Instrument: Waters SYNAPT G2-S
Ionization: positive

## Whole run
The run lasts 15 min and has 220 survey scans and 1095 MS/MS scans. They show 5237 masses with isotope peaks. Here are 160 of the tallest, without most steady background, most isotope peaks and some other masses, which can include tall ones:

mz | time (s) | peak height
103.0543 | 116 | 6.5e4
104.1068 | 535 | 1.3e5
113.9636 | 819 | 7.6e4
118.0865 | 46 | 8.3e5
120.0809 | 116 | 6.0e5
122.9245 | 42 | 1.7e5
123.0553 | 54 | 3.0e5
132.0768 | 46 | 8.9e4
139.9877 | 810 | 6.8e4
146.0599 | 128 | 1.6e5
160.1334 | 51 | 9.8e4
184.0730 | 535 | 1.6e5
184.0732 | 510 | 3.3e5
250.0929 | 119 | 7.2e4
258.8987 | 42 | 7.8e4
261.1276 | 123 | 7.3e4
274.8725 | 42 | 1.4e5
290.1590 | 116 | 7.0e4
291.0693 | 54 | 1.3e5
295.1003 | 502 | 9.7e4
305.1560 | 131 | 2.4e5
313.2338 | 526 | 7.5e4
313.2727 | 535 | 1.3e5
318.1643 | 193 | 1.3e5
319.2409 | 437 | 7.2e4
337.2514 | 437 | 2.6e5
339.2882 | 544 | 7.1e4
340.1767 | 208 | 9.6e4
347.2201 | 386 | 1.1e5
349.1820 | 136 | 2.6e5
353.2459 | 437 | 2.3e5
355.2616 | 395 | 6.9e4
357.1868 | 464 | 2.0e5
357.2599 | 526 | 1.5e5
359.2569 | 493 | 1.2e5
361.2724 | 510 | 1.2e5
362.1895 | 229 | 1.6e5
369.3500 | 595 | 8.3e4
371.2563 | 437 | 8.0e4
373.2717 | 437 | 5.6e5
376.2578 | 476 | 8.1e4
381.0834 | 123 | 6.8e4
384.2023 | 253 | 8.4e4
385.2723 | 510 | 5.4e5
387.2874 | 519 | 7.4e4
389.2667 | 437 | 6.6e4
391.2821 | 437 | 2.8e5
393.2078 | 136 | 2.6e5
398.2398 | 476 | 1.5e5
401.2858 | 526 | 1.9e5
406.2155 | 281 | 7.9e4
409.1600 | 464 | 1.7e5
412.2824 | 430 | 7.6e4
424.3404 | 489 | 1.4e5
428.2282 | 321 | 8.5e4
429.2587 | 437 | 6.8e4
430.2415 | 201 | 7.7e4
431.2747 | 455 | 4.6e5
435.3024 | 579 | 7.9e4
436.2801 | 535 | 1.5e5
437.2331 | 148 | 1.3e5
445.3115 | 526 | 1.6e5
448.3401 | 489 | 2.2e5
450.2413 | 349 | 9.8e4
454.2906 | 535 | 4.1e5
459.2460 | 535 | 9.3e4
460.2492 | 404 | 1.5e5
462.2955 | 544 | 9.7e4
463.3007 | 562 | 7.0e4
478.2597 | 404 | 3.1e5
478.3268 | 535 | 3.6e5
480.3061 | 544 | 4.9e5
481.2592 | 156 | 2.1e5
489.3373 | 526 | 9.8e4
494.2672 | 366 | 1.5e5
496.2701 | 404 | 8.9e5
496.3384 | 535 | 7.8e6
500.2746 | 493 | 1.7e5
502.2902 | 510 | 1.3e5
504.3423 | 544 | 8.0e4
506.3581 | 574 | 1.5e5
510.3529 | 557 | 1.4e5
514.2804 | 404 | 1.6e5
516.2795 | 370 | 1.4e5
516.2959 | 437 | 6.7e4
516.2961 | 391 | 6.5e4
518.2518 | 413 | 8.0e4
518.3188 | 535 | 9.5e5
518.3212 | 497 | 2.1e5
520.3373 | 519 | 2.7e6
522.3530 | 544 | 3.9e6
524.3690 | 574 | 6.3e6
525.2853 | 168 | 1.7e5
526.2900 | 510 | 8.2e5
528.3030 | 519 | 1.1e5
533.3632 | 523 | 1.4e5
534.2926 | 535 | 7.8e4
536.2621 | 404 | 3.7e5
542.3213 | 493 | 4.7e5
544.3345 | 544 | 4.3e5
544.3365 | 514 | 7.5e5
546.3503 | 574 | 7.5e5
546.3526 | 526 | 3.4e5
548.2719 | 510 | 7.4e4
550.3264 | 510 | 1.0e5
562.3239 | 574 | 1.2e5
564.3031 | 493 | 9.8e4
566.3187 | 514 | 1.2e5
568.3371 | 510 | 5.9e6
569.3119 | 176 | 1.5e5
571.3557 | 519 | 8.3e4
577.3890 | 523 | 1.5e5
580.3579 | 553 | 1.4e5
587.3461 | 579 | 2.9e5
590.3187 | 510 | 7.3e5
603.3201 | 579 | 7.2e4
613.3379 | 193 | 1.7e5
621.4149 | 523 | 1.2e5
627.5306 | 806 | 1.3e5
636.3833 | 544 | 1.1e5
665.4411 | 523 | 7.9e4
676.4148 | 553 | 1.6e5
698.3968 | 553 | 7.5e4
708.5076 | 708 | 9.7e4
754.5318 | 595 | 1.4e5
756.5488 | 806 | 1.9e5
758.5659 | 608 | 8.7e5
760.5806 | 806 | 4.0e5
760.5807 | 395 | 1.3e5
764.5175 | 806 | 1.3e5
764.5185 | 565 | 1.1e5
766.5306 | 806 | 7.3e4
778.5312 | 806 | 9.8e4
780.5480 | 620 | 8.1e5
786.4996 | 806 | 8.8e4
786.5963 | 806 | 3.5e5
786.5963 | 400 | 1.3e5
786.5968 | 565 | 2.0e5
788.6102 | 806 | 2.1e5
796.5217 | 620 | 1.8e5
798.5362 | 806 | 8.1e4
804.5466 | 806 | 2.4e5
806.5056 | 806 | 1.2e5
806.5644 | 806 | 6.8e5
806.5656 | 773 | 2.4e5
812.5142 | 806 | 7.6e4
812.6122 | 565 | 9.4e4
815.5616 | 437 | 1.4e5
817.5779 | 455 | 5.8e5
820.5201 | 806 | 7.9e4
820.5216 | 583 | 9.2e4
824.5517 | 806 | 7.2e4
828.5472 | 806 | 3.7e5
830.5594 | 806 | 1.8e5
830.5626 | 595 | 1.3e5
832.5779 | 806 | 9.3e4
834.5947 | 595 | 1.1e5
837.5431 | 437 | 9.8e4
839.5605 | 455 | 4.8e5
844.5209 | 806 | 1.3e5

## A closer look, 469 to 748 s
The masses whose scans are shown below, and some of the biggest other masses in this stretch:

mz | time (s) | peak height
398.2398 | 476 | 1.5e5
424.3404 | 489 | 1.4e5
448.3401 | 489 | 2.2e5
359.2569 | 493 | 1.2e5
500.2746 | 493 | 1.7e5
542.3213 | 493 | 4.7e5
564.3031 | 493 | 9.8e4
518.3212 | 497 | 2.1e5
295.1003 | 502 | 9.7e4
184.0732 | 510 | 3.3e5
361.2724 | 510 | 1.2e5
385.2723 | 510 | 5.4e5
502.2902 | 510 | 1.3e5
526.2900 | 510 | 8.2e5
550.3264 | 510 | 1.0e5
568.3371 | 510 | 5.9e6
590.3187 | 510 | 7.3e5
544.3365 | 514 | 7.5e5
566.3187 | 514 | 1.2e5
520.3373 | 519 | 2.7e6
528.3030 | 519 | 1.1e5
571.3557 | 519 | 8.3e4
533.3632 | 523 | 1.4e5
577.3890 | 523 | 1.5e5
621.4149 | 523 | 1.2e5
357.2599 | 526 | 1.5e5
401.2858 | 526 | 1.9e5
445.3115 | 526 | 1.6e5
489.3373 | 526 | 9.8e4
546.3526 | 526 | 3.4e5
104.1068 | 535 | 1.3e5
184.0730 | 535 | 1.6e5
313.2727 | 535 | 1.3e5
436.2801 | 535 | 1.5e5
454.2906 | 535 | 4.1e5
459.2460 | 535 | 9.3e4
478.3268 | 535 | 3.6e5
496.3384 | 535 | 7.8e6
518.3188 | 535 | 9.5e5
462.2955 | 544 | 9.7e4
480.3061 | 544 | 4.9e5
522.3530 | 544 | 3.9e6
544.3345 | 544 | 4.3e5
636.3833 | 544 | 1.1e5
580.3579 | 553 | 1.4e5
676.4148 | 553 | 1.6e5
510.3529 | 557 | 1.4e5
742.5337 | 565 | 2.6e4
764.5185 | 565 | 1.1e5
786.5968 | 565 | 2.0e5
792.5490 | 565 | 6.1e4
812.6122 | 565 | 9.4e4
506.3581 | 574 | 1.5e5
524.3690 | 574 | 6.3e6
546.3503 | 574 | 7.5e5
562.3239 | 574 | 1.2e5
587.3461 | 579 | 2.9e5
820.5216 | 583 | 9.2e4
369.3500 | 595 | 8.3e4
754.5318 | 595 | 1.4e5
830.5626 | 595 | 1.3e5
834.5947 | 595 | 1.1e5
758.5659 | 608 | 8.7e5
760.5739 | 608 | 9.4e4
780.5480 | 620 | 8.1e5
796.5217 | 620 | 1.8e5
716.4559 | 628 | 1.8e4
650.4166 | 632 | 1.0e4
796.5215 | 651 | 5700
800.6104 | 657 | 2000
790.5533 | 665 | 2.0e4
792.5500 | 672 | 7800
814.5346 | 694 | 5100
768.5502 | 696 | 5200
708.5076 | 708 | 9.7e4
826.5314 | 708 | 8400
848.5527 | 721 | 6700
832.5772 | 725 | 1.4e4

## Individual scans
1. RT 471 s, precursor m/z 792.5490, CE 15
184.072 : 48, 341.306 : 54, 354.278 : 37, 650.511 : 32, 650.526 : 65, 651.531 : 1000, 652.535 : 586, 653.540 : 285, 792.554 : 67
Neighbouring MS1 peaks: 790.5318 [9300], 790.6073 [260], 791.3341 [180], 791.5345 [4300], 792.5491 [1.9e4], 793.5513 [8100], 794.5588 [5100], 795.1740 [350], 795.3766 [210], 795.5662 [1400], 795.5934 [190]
Level 3: PE 40:6 | C45H78NO8P | [M+H]+.
Peaks: 341.306: C21H41O3+ | 650.526: C39H73NO4P+ | 792.554: C45H79NO8P+ precursor

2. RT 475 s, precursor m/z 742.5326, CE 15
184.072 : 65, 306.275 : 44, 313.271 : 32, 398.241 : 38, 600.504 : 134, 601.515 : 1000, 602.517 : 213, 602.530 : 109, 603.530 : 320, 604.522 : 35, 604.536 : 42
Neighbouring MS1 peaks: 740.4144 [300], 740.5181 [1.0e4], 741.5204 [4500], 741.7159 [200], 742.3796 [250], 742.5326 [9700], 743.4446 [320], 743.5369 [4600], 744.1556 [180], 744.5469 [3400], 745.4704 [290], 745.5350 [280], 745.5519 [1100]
Precursor ion composition C41H77NO8P+; no structure assigned.

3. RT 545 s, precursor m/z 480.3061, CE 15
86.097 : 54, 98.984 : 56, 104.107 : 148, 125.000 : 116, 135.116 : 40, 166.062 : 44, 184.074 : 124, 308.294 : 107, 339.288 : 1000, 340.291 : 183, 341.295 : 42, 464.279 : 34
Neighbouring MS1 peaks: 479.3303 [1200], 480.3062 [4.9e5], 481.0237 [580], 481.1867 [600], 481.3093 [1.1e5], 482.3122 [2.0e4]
Composition C23H47NO7P+; not identified further. Class: Glycerophospholipids.
Peaks: 86.097: C5H12N+ | 98.984: H4O4P+ | 104.107: C5H14NO+ | 125.000: C2H6O4P+ | 166.062: C5H13NO3P+ | 184.074: C5H15NO4P+ | 308.294: C20H38NO+ | 339.288: C21H39O3+

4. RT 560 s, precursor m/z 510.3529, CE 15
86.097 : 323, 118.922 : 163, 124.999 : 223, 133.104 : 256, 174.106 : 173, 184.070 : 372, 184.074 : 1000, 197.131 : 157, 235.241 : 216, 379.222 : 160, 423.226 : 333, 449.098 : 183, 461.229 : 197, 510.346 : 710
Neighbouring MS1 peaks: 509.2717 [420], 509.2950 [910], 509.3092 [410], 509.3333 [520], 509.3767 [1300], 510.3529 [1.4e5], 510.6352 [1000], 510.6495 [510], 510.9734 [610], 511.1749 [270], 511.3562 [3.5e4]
Lipid: LPC 17:0 (C25H52NO7P, [M+H]+).
Peaks: 86.097: C5H12N+ | 124.999: C2H6O4P+ | 184.074: C5H15NO4P+ | 197.131: C8H22O3P+ | 235.241: C17H31+

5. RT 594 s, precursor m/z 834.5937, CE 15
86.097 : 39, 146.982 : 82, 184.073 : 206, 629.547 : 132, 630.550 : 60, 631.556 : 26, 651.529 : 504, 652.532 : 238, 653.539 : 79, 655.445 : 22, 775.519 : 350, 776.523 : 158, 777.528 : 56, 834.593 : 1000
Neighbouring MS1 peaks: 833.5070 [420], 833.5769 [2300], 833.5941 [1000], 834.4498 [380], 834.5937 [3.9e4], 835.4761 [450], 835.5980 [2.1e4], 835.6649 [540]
Best ion formula, uncertain: C46H86NNaO8P+. Class: Glycerophospholipids.
Peaks: 86.097: C5H12N+ | 146.982: C2H5NaO4P+ | 834.593: C46H86NNaO8P+ precursor

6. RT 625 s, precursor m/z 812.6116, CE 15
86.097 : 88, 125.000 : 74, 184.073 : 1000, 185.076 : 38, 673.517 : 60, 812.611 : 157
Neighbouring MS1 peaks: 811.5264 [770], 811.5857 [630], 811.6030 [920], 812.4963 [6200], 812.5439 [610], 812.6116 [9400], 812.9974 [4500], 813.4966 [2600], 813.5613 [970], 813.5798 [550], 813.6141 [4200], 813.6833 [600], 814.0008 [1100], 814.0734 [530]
Lipid PC 38:3 (C46H86NO8P, [M+H]+); chains and positions are not fixed.
Peaks: 86.097: C5H12N+ | 125.000: C2H6O4P+ | 184.073: C5H15NO4P+ | 673.517: C38H74O7P+ | 812.611: C46H87NO8P+ precursor

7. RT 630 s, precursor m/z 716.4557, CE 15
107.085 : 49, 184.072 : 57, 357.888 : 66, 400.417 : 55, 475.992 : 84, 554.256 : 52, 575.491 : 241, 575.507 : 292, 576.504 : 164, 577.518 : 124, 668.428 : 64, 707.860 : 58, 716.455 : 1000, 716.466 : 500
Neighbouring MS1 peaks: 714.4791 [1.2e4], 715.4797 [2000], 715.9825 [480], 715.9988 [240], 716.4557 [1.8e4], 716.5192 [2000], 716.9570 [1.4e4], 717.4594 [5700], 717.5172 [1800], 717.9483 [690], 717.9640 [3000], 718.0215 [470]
Unknown. The spectrum may be mixed.

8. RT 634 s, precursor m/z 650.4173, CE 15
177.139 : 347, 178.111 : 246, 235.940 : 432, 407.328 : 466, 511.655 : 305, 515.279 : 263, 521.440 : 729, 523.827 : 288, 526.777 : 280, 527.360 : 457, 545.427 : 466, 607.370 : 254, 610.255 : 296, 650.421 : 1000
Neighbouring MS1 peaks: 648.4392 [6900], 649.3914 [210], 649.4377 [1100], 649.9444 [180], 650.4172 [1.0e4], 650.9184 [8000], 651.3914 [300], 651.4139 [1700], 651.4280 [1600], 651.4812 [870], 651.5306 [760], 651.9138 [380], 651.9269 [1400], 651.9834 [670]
Not annotated.

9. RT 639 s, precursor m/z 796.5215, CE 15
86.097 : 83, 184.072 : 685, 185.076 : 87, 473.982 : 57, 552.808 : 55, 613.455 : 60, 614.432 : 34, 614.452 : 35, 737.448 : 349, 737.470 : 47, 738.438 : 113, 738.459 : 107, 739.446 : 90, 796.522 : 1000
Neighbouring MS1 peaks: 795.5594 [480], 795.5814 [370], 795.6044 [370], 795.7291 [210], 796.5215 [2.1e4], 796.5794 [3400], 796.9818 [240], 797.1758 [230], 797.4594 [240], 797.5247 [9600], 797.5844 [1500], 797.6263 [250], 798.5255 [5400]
Probably PC 34:2, C42H80NO8P, as [M+K]+. This ion alone may not settle the call.
Peaks: 86.097: C5H12N+ | 737.448: C39H71KO8P+ | 738.459: C39H72KO8P+• | 796.522: C42H80KNO8P+ precursor

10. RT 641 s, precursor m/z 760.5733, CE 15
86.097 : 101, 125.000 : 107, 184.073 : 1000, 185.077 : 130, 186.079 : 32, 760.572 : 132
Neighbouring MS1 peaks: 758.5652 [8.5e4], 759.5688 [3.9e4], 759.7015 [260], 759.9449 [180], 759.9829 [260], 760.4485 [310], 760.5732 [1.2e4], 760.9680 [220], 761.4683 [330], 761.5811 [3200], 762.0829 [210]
Lipid PC 34:2 (C42H80NO8P, [M+H]+); chains and positions are not fixed. What was isolated is the M+2 isotope of that ion.

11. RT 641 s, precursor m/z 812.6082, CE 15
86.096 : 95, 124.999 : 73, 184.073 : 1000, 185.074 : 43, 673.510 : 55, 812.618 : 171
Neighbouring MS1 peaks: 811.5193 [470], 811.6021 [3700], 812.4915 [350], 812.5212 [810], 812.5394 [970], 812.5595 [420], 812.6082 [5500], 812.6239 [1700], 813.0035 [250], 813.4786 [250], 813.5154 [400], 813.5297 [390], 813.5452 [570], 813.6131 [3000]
Ion C46H87NO8P+, likely [M+H]+ of C46H86NO8P; structure open. Class: Glycerophospholipids. This scan alone may not settle the call. The spectrum may be mixed.
Peaks: 86.096: C5H12N+ | 124.999: C2H6O4P+ | 184.073: C5H15NO4P+ | 812.618: C46H87NO8P+ precursor

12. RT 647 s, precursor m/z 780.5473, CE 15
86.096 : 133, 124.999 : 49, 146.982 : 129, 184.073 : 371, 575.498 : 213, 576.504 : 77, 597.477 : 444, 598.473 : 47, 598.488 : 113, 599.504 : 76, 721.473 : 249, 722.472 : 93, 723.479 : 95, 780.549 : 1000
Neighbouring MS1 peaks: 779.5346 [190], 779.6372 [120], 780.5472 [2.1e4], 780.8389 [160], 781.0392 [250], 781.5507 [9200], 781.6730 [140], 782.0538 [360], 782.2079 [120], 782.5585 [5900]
Elutes with scan 9, and the two masses fit one molecule, C42H80NO8P, as [M+K]+ there and [M+Na]+ here. Lipid PC 34:2 (C42H80NO8P, [M+Na]+); chains and positions are not fixed. This ion alone may not settle the call.
Peaks: 86.096: C5H12N+ | 146.982: C2H5NaO4P+ | 599.504: C39H67O4+ | 722.472: C38H70NNaO8P+ | 723.479: C38H71NNaO8P+• | 780.549: C42H80NNaO8P+ precursor

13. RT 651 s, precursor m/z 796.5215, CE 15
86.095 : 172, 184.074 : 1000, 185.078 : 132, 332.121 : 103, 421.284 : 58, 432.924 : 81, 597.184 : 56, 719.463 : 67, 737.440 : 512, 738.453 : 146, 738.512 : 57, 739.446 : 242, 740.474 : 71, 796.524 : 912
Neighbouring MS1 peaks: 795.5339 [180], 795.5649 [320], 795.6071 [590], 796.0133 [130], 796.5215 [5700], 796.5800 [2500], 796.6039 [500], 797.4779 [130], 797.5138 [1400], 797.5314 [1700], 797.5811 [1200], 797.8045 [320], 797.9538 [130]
Composition C42H80KNO8P+; not identified further. This ion alone may not settle the call.

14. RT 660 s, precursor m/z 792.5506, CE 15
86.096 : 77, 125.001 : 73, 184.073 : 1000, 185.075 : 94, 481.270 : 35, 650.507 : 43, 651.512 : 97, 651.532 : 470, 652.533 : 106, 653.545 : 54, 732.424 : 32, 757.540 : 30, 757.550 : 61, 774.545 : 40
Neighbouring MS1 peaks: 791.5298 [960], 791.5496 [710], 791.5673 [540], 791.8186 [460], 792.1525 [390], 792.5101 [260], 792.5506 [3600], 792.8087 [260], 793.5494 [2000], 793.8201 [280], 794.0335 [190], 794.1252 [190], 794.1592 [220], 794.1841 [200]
Composition C45H79NO8P+; not identified further. Class: Glycerophospholipids.
Peaks: 86.096: C5H12N+ | 184.073: C5H15NO4P+ | 651.512: C39H72O5P+ | 774.545: C45H77NO7P+

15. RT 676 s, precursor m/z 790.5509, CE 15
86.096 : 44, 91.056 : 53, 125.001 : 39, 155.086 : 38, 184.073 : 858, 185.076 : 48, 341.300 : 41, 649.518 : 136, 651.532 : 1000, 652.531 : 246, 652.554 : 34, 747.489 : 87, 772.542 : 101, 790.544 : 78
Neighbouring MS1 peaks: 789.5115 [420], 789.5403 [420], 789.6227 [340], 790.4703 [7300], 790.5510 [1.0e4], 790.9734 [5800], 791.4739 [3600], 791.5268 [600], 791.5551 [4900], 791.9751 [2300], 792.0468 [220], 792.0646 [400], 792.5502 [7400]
Probably PC 34:2;O2, C42H80NO10P, as [M+H]+. This scan alone may not settle the call. The spectrum may be mixed.
Peaks: 86.096: C5H12N+ | 184.073: C5H15NO4P+ | 649.518: C36H74O7P+ | 651.532: C36H76O7P+

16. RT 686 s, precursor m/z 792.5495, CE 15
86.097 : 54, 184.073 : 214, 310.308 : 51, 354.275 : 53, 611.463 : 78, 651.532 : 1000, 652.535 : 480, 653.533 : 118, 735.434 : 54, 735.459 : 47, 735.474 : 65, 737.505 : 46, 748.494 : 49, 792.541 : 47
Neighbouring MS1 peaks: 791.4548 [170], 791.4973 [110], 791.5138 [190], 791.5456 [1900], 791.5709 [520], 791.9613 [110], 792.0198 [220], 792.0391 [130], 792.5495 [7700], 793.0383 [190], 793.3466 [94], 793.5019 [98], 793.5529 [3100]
Composition C45H79NO8P+; not identified further.

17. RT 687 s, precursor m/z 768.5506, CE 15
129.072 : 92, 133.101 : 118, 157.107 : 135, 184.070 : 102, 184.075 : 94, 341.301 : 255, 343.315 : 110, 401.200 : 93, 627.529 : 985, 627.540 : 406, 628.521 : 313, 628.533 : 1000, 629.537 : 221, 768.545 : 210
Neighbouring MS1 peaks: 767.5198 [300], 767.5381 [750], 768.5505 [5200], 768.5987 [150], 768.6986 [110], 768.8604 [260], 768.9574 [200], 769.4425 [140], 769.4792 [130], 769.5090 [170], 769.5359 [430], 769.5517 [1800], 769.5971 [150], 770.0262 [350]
Composition C43H79NO8P+; not identified further.

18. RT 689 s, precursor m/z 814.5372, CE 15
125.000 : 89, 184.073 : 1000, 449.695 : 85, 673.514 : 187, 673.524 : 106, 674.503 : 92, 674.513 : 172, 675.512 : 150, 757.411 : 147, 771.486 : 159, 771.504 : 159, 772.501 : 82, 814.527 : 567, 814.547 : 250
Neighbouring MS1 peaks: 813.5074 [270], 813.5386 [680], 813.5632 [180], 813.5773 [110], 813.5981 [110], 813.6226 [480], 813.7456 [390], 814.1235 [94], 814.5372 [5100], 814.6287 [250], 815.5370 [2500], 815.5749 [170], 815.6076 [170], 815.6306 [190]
Precursor loses C2H8NO4P to 673.524.

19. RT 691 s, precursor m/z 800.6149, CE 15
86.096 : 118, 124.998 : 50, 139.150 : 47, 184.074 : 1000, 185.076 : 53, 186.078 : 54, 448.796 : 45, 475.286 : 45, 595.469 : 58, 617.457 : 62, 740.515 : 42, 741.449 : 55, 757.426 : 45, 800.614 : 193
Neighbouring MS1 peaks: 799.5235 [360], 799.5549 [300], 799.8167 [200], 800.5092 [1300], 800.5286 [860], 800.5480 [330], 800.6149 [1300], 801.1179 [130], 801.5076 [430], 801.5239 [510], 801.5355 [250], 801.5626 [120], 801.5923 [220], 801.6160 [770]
Ion C45H87NO8P+, likely [M+H]+ of C45H86NO8P; structure open. Class: Glycerophospholipids. The spectrum may be mixed.
Peaks: 86.096: C5H12N+ | 184.074: C5H15NO4P+ | 595.469: C32H68O7P+ | 800.614: C45H87NO8P+ precursor

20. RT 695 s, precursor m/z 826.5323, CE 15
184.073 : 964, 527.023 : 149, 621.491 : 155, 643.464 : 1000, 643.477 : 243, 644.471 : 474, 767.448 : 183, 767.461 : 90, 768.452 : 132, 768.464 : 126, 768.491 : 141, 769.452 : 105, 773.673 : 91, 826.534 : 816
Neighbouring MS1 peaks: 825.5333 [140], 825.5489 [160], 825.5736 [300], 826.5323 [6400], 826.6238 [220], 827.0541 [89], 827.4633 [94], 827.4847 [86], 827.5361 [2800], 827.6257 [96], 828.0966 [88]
Composition C46H78NNaO8P+; not identified further. Class: Glycerophospholipids. This scan alone may not settle the call.
Peaks: 767.461: C43H69NaO8P+ | 768.491: C43H72NNaO7P+ | 826.534: C46H78NNaO8P+ precursor

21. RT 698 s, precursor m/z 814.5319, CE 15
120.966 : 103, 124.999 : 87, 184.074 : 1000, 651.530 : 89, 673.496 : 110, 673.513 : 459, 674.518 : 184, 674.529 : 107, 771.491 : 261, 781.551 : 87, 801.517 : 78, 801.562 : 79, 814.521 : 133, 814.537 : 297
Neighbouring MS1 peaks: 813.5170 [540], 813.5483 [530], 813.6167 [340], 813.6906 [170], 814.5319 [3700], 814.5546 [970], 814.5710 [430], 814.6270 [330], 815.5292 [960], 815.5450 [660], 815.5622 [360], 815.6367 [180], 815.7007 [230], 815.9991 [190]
Best ion formula, uncertain: C45H78NNaO8P+.

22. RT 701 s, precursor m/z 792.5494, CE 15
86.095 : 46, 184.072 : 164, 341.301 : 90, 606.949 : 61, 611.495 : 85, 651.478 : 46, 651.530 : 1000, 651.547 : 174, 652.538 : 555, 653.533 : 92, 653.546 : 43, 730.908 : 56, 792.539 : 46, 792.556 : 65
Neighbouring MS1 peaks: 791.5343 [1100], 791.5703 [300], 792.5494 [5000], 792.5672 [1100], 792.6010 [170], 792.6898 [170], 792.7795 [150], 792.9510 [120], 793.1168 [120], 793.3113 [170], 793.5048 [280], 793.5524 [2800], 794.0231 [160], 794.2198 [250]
Composition C45H79NO8P+; not identified further.

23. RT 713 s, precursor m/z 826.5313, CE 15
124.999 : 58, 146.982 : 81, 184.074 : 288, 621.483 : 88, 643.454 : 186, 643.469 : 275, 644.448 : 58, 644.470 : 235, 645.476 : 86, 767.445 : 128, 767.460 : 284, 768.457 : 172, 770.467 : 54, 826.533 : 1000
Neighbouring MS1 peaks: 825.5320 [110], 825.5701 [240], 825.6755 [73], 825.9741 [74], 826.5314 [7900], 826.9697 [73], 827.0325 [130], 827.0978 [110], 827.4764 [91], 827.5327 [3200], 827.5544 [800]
Composition C46H78NNaO8P+; not identified further.
Peaks: 146.982: C2H5NaO4P+ | 767.460: C43H69NaO8P+ | 768.457: C42H68NNaO8P+ | 826.533: C46H78NNaO8P+ precursor

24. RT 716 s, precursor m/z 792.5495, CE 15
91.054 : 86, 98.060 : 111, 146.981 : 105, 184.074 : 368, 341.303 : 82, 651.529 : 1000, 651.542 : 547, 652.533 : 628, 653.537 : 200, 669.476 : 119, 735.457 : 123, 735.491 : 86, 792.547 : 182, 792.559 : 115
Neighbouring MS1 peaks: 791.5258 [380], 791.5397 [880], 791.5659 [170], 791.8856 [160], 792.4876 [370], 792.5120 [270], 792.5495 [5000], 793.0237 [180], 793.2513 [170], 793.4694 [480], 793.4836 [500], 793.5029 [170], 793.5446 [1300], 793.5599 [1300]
Composition C45H79NO8P+; not identified further.

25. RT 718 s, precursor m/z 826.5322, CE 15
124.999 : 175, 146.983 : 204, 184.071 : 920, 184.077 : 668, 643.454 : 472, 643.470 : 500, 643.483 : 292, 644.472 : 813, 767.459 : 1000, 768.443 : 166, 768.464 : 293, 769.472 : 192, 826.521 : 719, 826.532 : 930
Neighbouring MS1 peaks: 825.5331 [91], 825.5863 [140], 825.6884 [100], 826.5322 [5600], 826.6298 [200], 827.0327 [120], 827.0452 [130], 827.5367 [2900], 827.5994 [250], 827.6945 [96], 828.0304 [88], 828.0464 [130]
Composition C46H78NNaO8P+; not identified further. Class: Glycerophospholipids. This scan alone may not settle the call.
Peaks: 146.983: C2H5NaO4P+ | 767.459: C43H69NaO8P+ | 826.532: C46H78NNaO8P+ precursor

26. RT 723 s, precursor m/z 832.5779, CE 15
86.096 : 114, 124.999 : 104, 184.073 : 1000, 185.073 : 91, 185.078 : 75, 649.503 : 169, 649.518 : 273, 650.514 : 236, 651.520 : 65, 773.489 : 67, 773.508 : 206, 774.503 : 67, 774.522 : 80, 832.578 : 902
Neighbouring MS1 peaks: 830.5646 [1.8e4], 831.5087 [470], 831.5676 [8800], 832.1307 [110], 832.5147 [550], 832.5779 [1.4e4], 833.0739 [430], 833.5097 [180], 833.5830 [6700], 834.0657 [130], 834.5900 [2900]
Best ion formula, uncertain: C46H84NNaO8P+. Class: Glycerophospholipids.
Peaks: 86.096: C5H12N+ | 773.508: C43H75NaO8P+ | 774.503: C42H74NNaO8P+ | 832.578: C46H84NNaO8P+ precursor

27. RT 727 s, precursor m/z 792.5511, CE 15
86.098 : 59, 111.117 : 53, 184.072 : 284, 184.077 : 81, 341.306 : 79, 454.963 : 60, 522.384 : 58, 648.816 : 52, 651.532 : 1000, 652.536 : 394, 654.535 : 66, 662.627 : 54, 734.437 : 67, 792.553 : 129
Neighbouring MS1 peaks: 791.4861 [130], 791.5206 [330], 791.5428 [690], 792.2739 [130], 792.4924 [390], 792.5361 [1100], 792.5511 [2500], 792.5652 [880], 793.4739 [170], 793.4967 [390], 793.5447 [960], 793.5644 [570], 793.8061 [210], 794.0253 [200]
Composition C45H79NO8P+; not identified further. The spectrum may be mixed.

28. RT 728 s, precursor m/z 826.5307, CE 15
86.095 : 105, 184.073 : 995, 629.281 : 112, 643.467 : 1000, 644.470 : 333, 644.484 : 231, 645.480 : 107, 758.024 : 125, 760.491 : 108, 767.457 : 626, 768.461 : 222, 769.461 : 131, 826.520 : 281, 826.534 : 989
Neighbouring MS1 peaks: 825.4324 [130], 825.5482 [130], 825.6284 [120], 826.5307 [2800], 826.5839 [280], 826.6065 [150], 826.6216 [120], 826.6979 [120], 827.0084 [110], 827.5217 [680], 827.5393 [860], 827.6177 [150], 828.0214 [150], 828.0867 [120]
Best ion formula, uncertain: C46H78NNaO8P+.

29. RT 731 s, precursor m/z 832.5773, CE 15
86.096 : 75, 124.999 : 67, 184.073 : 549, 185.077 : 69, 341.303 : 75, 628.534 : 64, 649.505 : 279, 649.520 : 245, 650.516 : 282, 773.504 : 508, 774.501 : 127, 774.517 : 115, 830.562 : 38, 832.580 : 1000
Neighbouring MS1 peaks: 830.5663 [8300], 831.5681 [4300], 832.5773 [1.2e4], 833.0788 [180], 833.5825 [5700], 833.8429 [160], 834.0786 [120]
Best ion formula, uncertain: C46H84NNaO8P+. Class: Glycerophospholipids.
Peaks: 86.096: C5H12N+ | 649.520: C43H69O4+ | 774.501: C42H74NNaO8P+ | 774.517: C43H76NaO8P+• | 832.580: C46H84NNaO8P+ precursor

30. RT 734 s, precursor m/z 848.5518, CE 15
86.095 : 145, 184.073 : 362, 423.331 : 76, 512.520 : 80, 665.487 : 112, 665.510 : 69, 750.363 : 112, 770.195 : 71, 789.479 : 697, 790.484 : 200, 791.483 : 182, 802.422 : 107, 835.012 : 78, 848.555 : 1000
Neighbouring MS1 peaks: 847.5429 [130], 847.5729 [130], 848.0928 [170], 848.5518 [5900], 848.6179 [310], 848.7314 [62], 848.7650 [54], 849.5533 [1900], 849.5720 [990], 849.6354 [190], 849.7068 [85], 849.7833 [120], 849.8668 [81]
Composition C46H84KNO8P+; not identified further. This ion alone may not settle the call.

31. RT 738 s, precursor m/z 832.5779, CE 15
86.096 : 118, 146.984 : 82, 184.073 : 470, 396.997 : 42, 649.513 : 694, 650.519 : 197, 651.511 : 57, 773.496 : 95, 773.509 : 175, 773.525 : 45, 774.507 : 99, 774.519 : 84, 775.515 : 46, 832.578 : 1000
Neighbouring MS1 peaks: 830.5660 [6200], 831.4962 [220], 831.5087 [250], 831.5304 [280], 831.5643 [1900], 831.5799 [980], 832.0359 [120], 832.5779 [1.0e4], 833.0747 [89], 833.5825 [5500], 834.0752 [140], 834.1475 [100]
Best ion formula, uncertain: C46H84NNaO8P+. Class: Glycerophospholipids.
Peaks: 86.096: C5H12N+ | 146.984: C4H4O4P+ | 773.509: C43H75NaO8P+ | 774.507: C42H74NNaO8P+ | 774.519: C43H76NaO8P+• | 832.578: C46H84NNaO8P+ precursor

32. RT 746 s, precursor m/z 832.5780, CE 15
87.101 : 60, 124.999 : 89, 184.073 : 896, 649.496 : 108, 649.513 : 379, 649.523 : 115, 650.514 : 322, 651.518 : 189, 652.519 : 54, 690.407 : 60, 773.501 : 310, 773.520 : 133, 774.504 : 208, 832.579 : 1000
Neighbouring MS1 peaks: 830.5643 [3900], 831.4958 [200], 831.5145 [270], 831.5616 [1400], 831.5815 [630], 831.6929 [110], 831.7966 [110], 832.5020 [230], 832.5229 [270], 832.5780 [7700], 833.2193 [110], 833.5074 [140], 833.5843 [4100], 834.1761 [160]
Best ion formula, uncertain: C46H84NNaO8P+. Class: Glycerophospholipids.
Peaks: 690.407: C36H62NNaO8P+ | 774.504: C42H74NNaO8P+ | 832.579: C46H84NNaO8P+ precursor

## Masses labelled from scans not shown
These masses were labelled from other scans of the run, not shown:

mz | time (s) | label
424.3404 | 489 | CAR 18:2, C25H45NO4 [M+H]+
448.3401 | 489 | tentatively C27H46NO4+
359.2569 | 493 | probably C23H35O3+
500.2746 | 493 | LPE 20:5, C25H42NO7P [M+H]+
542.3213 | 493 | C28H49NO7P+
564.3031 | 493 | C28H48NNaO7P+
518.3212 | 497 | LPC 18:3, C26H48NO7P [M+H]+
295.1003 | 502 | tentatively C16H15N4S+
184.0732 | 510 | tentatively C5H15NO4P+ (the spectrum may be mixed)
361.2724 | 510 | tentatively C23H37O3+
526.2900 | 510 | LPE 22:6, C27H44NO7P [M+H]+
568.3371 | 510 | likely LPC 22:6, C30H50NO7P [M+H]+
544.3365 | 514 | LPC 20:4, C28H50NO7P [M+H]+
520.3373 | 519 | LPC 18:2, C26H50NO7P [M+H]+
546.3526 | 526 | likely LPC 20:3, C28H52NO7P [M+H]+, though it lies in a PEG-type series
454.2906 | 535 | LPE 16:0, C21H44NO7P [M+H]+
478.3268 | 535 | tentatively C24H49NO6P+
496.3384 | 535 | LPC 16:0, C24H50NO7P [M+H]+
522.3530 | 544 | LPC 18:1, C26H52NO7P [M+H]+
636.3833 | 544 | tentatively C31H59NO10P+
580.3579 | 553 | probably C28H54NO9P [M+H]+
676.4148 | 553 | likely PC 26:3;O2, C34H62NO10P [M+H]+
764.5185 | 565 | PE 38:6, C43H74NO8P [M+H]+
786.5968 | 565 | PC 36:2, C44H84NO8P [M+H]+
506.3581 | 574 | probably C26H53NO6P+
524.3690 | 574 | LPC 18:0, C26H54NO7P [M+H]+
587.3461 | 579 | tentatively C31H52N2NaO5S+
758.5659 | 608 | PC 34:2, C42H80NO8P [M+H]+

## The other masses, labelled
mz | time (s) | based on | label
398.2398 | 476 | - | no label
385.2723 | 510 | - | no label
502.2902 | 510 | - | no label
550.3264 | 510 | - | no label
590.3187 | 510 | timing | probably [M+Na]+ of the molecule that gives 568.3371 (likely LPC 22:6)
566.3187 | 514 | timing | probably [M+Na]+ of the molecule that gives 544.3365 (LPC 20:4)
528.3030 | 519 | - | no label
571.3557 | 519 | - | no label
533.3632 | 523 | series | probably an ethoxylated polymer, one of a series with steps of C2H4O
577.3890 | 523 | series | probably an ethoxylated polymer, one of a series with steps of C2H4O
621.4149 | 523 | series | probably an ethoxylated polymer, one of a series with steps of C2H4O
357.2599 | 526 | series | probably an ethoxylated polymer, one of a series with steps of C2H4O
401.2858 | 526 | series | probably an ethoxylated polymer, one of a series with steps of C2H4O
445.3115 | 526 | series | probably an ethoxylated polymer, one of a series with steps of C2H4O
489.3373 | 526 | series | probably an ethoxylated polymer, one of a series with steps of C2H4O
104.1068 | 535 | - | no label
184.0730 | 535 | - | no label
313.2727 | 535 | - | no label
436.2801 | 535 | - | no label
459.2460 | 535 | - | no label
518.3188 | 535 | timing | probably [M+Na]+ of the molecule that gives 496.3384 (LPC 16:0)
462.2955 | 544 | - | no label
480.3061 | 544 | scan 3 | C23H47NO7P+
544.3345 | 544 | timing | probably [M+Na]+ of the molecule that gives 522.3530 (LPC 18:1)
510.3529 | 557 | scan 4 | LPC 17:0, C25H52NO7P [M+H]+
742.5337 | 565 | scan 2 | C41H77NO8P+
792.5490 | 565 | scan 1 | PE 40:6, C45H78NO8P [M+H]+
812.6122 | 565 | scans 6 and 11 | PC 38:3, C46H86NO8P [M+H]+
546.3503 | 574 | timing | probably [M+Na]+ of the molecule that gives 524.3690 (LPC 18:0)
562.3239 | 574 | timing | probably [M+K]+ of the molecule that gives 524.3690 (LPC 18:0)
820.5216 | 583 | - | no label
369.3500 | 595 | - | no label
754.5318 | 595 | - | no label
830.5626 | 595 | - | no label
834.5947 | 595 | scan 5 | tentatively C46H86NNaO8P+
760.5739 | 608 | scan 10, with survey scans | probably an isotope peak of 758.5659
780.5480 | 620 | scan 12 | likely PC 34:2, C42H80NO8P [M+Na]+
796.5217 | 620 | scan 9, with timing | probably [M+K]+ of the molecule that gives 780.5480 (likely PC 34:2)
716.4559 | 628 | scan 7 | no label
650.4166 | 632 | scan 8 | no label
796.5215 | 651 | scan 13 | probably C42H80KNO8P+
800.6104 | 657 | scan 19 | probably C45H86NO8P [M+H]+ (the spectrum may be mixed)
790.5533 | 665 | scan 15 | likely PC 34:2;O2, C42H80NO10P [M+H]+ (the spectrum may be mixed)
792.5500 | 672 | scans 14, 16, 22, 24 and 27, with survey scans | probably an isotope peak of 790.5533, and not the ion that its scan alone suggests
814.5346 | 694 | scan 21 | tentatively C45H78NNaO8P+
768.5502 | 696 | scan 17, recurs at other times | probably C43H79NO8P+ (perhaps background, or a peak's tail)
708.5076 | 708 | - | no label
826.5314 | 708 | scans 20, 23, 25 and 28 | probably C46H78NNaO8P+
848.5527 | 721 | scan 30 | probably C46H84KNO8P+
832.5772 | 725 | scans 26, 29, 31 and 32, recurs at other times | tentatively C46H84NNaO8P+ (perhaps background, or a peak's tail)

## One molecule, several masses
- At 510 s, 2 masses probably come from one molecule, likely LPC 22:6 (C30H50NO7P): 568.3371 [M+H]+ and 590.3187 [M+Na]+.
- At 514 s, 2 masses probably come from one molecule, LPC 20:4 (C28H50NO7P): 544.3365 [M+H]+ and 566.3187 [M+Na]+.
- At 535 s, 2 masses probably come from one molecule, LPC 16:0 (C24H50NO7P): 496.3384 [M+H]+ and 518.3188 [M+Na]+.
- At 544 s, 2 masses probably come from one molecule, LPC 18:1 (C26H52NO7P): 522.3530 [M+H]+ and 544.3345 [M+Na]+.
- At 574 s, 3 masses probably come from one molecule, LPC 18:0 (C26H54NO7P): 524.3690 [M+H]+, 546.3503 [M+Na]+ and 562.3239 [M+K]+.
- At 620 s, 2 masses probably come from one molecule, likely PC 34:2 (C42H80NO8P): 780.5480 [M+Na]+ and 796.5217 [M+K]+.